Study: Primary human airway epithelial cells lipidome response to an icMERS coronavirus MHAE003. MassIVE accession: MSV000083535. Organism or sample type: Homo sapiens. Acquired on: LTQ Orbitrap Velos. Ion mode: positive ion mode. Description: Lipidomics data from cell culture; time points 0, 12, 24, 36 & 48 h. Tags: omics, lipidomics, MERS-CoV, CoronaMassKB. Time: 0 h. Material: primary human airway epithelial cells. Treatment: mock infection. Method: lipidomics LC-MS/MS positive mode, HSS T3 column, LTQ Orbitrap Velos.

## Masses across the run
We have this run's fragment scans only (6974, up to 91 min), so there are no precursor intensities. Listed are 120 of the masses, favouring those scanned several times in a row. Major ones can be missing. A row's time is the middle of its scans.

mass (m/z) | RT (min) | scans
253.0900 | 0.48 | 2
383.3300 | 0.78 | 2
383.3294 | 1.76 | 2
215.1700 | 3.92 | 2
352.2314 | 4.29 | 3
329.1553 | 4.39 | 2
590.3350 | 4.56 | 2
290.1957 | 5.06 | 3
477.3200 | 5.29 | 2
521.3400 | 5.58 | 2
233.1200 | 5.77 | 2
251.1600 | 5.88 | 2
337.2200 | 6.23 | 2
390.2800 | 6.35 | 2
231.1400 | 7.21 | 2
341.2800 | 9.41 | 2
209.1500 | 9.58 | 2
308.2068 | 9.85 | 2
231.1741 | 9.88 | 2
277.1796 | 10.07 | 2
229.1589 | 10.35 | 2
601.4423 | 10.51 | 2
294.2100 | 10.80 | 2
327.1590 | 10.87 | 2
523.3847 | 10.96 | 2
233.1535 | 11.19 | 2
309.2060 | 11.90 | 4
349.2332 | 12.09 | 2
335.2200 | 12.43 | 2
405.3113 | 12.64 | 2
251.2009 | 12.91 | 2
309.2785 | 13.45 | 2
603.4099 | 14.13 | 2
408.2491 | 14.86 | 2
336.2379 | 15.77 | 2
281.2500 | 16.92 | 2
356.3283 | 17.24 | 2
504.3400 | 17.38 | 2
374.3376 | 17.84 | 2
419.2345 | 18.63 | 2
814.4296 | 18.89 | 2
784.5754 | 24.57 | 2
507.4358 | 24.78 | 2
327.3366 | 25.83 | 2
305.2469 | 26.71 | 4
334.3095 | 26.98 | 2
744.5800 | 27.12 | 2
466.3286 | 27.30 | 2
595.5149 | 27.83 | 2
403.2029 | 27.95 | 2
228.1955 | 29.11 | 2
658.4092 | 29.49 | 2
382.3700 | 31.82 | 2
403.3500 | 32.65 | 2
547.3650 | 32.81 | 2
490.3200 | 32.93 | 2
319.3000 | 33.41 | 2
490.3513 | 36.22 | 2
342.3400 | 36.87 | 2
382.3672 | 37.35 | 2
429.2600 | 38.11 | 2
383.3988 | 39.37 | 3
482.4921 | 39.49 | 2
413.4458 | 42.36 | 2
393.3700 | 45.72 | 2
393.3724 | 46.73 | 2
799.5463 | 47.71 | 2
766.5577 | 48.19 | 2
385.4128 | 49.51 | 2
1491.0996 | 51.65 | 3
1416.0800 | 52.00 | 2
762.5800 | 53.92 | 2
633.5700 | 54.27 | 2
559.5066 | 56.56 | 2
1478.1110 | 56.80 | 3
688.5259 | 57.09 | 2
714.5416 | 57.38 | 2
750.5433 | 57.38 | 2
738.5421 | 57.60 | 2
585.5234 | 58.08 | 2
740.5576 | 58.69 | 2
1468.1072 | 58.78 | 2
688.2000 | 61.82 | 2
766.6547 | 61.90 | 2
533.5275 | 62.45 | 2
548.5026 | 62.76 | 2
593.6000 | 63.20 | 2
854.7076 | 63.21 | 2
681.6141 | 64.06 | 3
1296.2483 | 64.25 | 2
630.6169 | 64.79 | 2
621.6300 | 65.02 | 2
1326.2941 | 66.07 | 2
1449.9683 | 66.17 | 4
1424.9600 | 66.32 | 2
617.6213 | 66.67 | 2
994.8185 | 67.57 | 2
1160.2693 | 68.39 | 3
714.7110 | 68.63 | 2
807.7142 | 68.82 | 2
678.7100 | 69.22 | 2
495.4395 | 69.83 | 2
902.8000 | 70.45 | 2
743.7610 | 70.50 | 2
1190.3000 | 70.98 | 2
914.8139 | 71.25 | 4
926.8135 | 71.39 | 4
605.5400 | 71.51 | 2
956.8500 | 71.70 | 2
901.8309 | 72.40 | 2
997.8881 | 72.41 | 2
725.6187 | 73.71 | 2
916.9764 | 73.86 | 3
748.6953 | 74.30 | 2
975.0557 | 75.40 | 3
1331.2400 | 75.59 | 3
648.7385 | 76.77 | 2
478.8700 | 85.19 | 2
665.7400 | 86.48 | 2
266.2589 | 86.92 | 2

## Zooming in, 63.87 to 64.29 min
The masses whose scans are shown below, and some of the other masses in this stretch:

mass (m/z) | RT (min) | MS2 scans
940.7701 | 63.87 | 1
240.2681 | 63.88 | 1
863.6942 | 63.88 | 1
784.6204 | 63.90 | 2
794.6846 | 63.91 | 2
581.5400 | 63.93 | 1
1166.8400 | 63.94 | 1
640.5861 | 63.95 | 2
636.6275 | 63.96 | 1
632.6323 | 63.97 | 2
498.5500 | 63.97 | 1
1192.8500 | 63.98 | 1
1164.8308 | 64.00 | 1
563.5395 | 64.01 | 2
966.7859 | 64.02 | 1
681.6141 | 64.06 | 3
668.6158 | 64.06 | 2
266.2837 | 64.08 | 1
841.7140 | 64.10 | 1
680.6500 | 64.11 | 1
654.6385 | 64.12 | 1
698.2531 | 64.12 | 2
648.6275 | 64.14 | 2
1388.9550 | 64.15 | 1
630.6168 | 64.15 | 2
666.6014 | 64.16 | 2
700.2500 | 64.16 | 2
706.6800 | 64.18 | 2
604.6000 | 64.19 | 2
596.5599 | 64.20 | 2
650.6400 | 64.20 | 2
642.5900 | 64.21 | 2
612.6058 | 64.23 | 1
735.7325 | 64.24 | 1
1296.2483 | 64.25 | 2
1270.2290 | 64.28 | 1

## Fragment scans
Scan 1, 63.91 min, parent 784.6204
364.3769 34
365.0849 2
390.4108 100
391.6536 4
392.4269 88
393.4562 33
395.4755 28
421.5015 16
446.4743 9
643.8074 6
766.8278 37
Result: A weak lead: PE 40:1, C45H88NO8P, [M+H-H2O]+. A better scan would help confirm this.
Peak assignments:
390.4108 C27H52N+
392.4269 C27H54N+
446.4743 C31H60N+

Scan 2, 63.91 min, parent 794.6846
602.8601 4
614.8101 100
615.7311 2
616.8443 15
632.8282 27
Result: Ion formula C48H92NO7+; adduct and structure open. A better scan would help confirm this. Much of the strong signal is not assigned to this ion.

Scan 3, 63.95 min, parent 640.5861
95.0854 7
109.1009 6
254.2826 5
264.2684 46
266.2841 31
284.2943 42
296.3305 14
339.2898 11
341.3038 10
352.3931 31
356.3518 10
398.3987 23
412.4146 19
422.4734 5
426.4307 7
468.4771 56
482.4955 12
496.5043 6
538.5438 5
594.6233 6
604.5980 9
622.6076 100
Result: Best ion formula, uncertain: C39H78NO5+. A better scan would help confirm this.
Peak assignments:
95.0854 C7H11+
109.1009 C8H13+
254.2826 C17H36N+
264.2684 C18H34N+
266.2841 C18H36N+
284.2943 C18H38NO+
296.3305 C20H42N+
339.2898 C21H39O3+
341.3038 C21H41O3+
352.3931 C24H50N+
356.3518 C22H46NO2+
398.3987 C25H52NO2+
412.4146 C26H54NO2+
422.4734 C29H60N+
426.4307 C27H56NO2+
468.4771 C30H62NO2+
482.4955 C31H64NO2+

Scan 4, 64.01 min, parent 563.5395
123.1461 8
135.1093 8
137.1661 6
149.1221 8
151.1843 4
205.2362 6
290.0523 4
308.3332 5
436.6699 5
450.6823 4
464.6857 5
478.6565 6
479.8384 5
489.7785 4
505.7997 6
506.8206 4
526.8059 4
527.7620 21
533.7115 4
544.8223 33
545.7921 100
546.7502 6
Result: Reads as inorganic or metal-containing ion.

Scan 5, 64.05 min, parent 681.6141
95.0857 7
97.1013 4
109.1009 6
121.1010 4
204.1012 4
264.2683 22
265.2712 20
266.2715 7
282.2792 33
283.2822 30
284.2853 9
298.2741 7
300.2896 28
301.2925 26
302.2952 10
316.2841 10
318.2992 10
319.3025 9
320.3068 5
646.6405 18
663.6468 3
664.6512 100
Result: Ion formula C41H81N2O5+; adduct and structure open. Another ion of the same compound would help confirm this. Much of the strong signal is not assigned to this ion.

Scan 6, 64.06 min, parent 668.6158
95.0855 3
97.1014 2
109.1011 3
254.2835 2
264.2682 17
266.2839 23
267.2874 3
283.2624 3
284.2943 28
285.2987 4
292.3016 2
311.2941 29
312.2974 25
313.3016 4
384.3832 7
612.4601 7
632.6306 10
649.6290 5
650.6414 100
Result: Best ion formula, uncertain: C41H82NO5+. A better scan would help confirm this. Much of the strong signal is not assigned to this ion.

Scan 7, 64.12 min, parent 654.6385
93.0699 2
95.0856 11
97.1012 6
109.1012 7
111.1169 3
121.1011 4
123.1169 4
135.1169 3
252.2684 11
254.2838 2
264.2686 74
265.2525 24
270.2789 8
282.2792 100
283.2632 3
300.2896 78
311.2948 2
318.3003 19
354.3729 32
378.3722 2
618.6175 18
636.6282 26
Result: Likely the lipid Cer 41:0;O3 (C41H83NO4, [M+H]+).
Peak assignments:
95.0856 C7H11+
97.1012 C7H13+
109.1012 C8H13+
121.1011 C9H13+
252.2684 C17H34N+
264.2686 C18H34N+
265.2525 C18H33O+
270.2789 C17H36NO+
282.2792 C18H36NO+
300.2896 C18H38NO2+
318.3003 C18H40NO3+
354.3729 C23H48NO+
618.6175 C41H80NO2+
636.6282 C41H82NO3+

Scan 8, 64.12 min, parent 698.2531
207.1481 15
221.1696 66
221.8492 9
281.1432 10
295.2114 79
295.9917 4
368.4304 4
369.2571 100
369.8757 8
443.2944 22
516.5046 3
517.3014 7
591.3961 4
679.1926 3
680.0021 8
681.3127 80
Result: Reads as siloxane background ion. A better scan would help confirm this.

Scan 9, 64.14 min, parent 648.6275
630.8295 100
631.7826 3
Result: Ion formula C42H82NO3+; adduct and structure open. A better scan would help confirm this. Much of the strong signal is not assigned to this ion.

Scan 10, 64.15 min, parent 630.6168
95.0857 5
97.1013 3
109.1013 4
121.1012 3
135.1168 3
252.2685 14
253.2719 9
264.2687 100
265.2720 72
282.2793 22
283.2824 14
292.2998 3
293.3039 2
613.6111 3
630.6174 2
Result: Ion formula C42H80NO2+; adduct and structure open. Likely class: Sphingolipids.
Peak assignments:
95.0857 C7H11+
252.2685 C17H34N+
264.2687 C18H34N+
282.2793 C18H36NO+
630.6174 precursor

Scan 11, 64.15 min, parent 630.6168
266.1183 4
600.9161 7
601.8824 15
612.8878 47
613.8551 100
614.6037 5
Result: Ion formula C42H80NO2+; adduct and structure open. A better scan would help confirm this. Much of the strong signal is not assigned to this ion.

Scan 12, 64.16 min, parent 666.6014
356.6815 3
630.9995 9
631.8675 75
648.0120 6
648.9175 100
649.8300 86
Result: Ion formula C41H80NO5+; adduct and structure open. A better scan would help confirm this. Much of the strong signal is not assigned to this ion.

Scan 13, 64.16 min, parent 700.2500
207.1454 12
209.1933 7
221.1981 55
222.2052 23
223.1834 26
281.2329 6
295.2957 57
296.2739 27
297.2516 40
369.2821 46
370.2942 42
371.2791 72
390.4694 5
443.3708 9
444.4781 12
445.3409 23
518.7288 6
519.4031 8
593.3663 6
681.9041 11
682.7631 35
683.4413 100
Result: Reads as siloxane background ion. A better scan would help confirm this.

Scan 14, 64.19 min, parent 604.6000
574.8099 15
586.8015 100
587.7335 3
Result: Ion formula C40H78NO2+; adduct and structure open. A better scan would help confirm this. Much of the strong signal is not assigned to this ion.

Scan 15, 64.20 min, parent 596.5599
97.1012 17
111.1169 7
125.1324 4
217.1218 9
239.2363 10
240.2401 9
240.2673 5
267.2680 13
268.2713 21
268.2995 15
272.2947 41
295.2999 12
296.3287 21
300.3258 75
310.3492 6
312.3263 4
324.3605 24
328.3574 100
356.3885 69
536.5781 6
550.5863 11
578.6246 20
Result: Best ion formula, uncertain: C37H74NO4+.
Peak assignments:
97.1012 C7H13+
111.1169 C8H15+
125.1324 C9H17+
239.2363 C16H31O+
240.2673 C16H34N+
267.2680 C18H35O+
268.2995 C18H38N+
272.2947 C17H38NO+
295.2999 C20H39O+
300.3258 C19H42NO+
312.3263 C20H42NO+
324.3605 C22H46N+
328.3574 C21H46NO+
356.3885 C23H50NO+

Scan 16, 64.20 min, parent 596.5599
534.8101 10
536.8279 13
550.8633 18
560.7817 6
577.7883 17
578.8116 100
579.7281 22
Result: Best ion formula, uncertain: C37H74NO4+.

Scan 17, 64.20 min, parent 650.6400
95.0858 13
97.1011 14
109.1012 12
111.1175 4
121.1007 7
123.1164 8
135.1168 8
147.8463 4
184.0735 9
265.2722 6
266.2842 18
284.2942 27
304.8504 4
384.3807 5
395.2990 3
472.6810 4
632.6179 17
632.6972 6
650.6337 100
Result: By mass alone: 135.1168 C10H15+, 123.1164 C9H15+, 121.1007 C9H13+, 111.1175 C8H15+, 109.1012 C8H13+, 97.1011 C7H13+, 95.0858 C7H11+. No formula scored well. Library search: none.

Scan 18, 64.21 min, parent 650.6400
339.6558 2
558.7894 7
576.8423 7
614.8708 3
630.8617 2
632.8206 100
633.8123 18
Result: Reads as inorganic or metal-containing ion.

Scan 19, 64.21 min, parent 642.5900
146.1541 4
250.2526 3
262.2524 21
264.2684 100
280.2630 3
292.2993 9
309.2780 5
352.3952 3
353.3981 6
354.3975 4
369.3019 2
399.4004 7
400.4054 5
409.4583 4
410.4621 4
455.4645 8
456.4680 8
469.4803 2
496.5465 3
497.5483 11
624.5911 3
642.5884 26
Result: Best ion formula, uncertain: C39H78NO5+. What was isolated is the M+2 isotope of that ion.

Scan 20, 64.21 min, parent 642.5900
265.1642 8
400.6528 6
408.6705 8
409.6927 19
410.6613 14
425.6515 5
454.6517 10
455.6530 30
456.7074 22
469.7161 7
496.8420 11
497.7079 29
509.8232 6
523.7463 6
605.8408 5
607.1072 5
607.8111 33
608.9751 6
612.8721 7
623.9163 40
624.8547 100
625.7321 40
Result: Reads as inorganic or metal-containing ion.

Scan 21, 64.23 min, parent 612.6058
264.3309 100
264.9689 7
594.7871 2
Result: Ion formula C42H78NO+; adduct and structure open. Another ion of the same compound would help confirm this. Much of the strong signal is not assigned to this ion.

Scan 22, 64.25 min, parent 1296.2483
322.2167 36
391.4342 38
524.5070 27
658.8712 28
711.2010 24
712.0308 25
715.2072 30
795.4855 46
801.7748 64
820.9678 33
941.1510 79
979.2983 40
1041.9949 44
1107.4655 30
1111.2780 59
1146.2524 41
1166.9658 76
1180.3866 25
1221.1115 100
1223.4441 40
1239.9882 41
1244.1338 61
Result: Best ion formula, uncertain: C84H163N2O6+. Another ion of the same compound would help confirm this. Much of the strong signal is not assigned to this ion.

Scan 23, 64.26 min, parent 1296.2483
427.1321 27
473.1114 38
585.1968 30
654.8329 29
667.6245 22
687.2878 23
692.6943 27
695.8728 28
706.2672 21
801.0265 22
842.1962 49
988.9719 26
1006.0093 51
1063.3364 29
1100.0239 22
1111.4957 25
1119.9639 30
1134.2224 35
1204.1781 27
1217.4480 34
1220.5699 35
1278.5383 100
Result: Best ion formula, uncertain: C84H163N2O6+. Another ion of the same compound would help confirm this. Much of the strong signal is not assigned to this ion.

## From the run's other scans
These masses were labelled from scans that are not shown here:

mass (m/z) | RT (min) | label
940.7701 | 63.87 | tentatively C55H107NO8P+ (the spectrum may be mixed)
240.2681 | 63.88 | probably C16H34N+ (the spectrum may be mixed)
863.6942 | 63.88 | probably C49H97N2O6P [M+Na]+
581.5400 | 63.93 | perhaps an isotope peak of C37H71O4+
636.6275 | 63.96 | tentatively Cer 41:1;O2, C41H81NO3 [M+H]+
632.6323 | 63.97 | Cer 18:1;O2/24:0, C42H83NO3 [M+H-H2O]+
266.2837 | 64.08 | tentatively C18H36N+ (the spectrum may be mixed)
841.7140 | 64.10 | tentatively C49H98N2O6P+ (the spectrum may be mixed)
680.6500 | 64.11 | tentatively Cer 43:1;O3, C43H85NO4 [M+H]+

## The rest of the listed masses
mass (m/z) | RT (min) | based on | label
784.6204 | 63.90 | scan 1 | tentatively PE 40:1, C45H88NO8P [M+H-H2O]+
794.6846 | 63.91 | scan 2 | probably C48H92NO7+ (the spectrum may be mixed)
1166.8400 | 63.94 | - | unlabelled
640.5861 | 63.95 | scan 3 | tentatively C39H78NO5+
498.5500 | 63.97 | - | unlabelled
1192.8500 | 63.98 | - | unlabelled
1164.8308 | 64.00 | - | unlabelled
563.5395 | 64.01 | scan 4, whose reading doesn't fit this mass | unlabelled
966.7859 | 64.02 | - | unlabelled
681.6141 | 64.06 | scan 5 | probably C41H81N2O5+ (the spectrum may be mixed)
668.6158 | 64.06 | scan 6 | tentatively C41H82NO5+ (the spectrum may be mixed)
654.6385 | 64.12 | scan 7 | likely Cer 41:0;O3, C41H83NO4 [M+H]+
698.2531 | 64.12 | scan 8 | probably a siloxane background ion
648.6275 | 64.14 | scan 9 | probably C42H82NO3+ (the spectrum may be mixed)
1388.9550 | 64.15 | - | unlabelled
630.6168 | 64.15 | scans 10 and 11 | C42H80NO2+
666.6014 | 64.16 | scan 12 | probably C41H80NO5+ (the spectrum may be mixed)
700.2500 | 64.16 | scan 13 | probably a siloxane background ion
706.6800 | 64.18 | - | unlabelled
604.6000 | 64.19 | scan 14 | probably C40H78NO2+ (the spectrum may be mixed)
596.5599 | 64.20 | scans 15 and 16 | tentatively C37H74NO4+
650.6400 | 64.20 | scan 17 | unlabelled
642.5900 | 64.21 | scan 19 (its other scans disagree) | perhaps an isotope peak of C39H78NO5+
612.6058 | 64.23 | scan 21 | probably C42H78NO+ (the spectrum may be mixed)
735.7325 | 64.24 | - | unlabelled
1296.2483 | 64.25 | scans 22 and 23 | tentatively C84H163N2O6+ (the spectrum may be mixed)
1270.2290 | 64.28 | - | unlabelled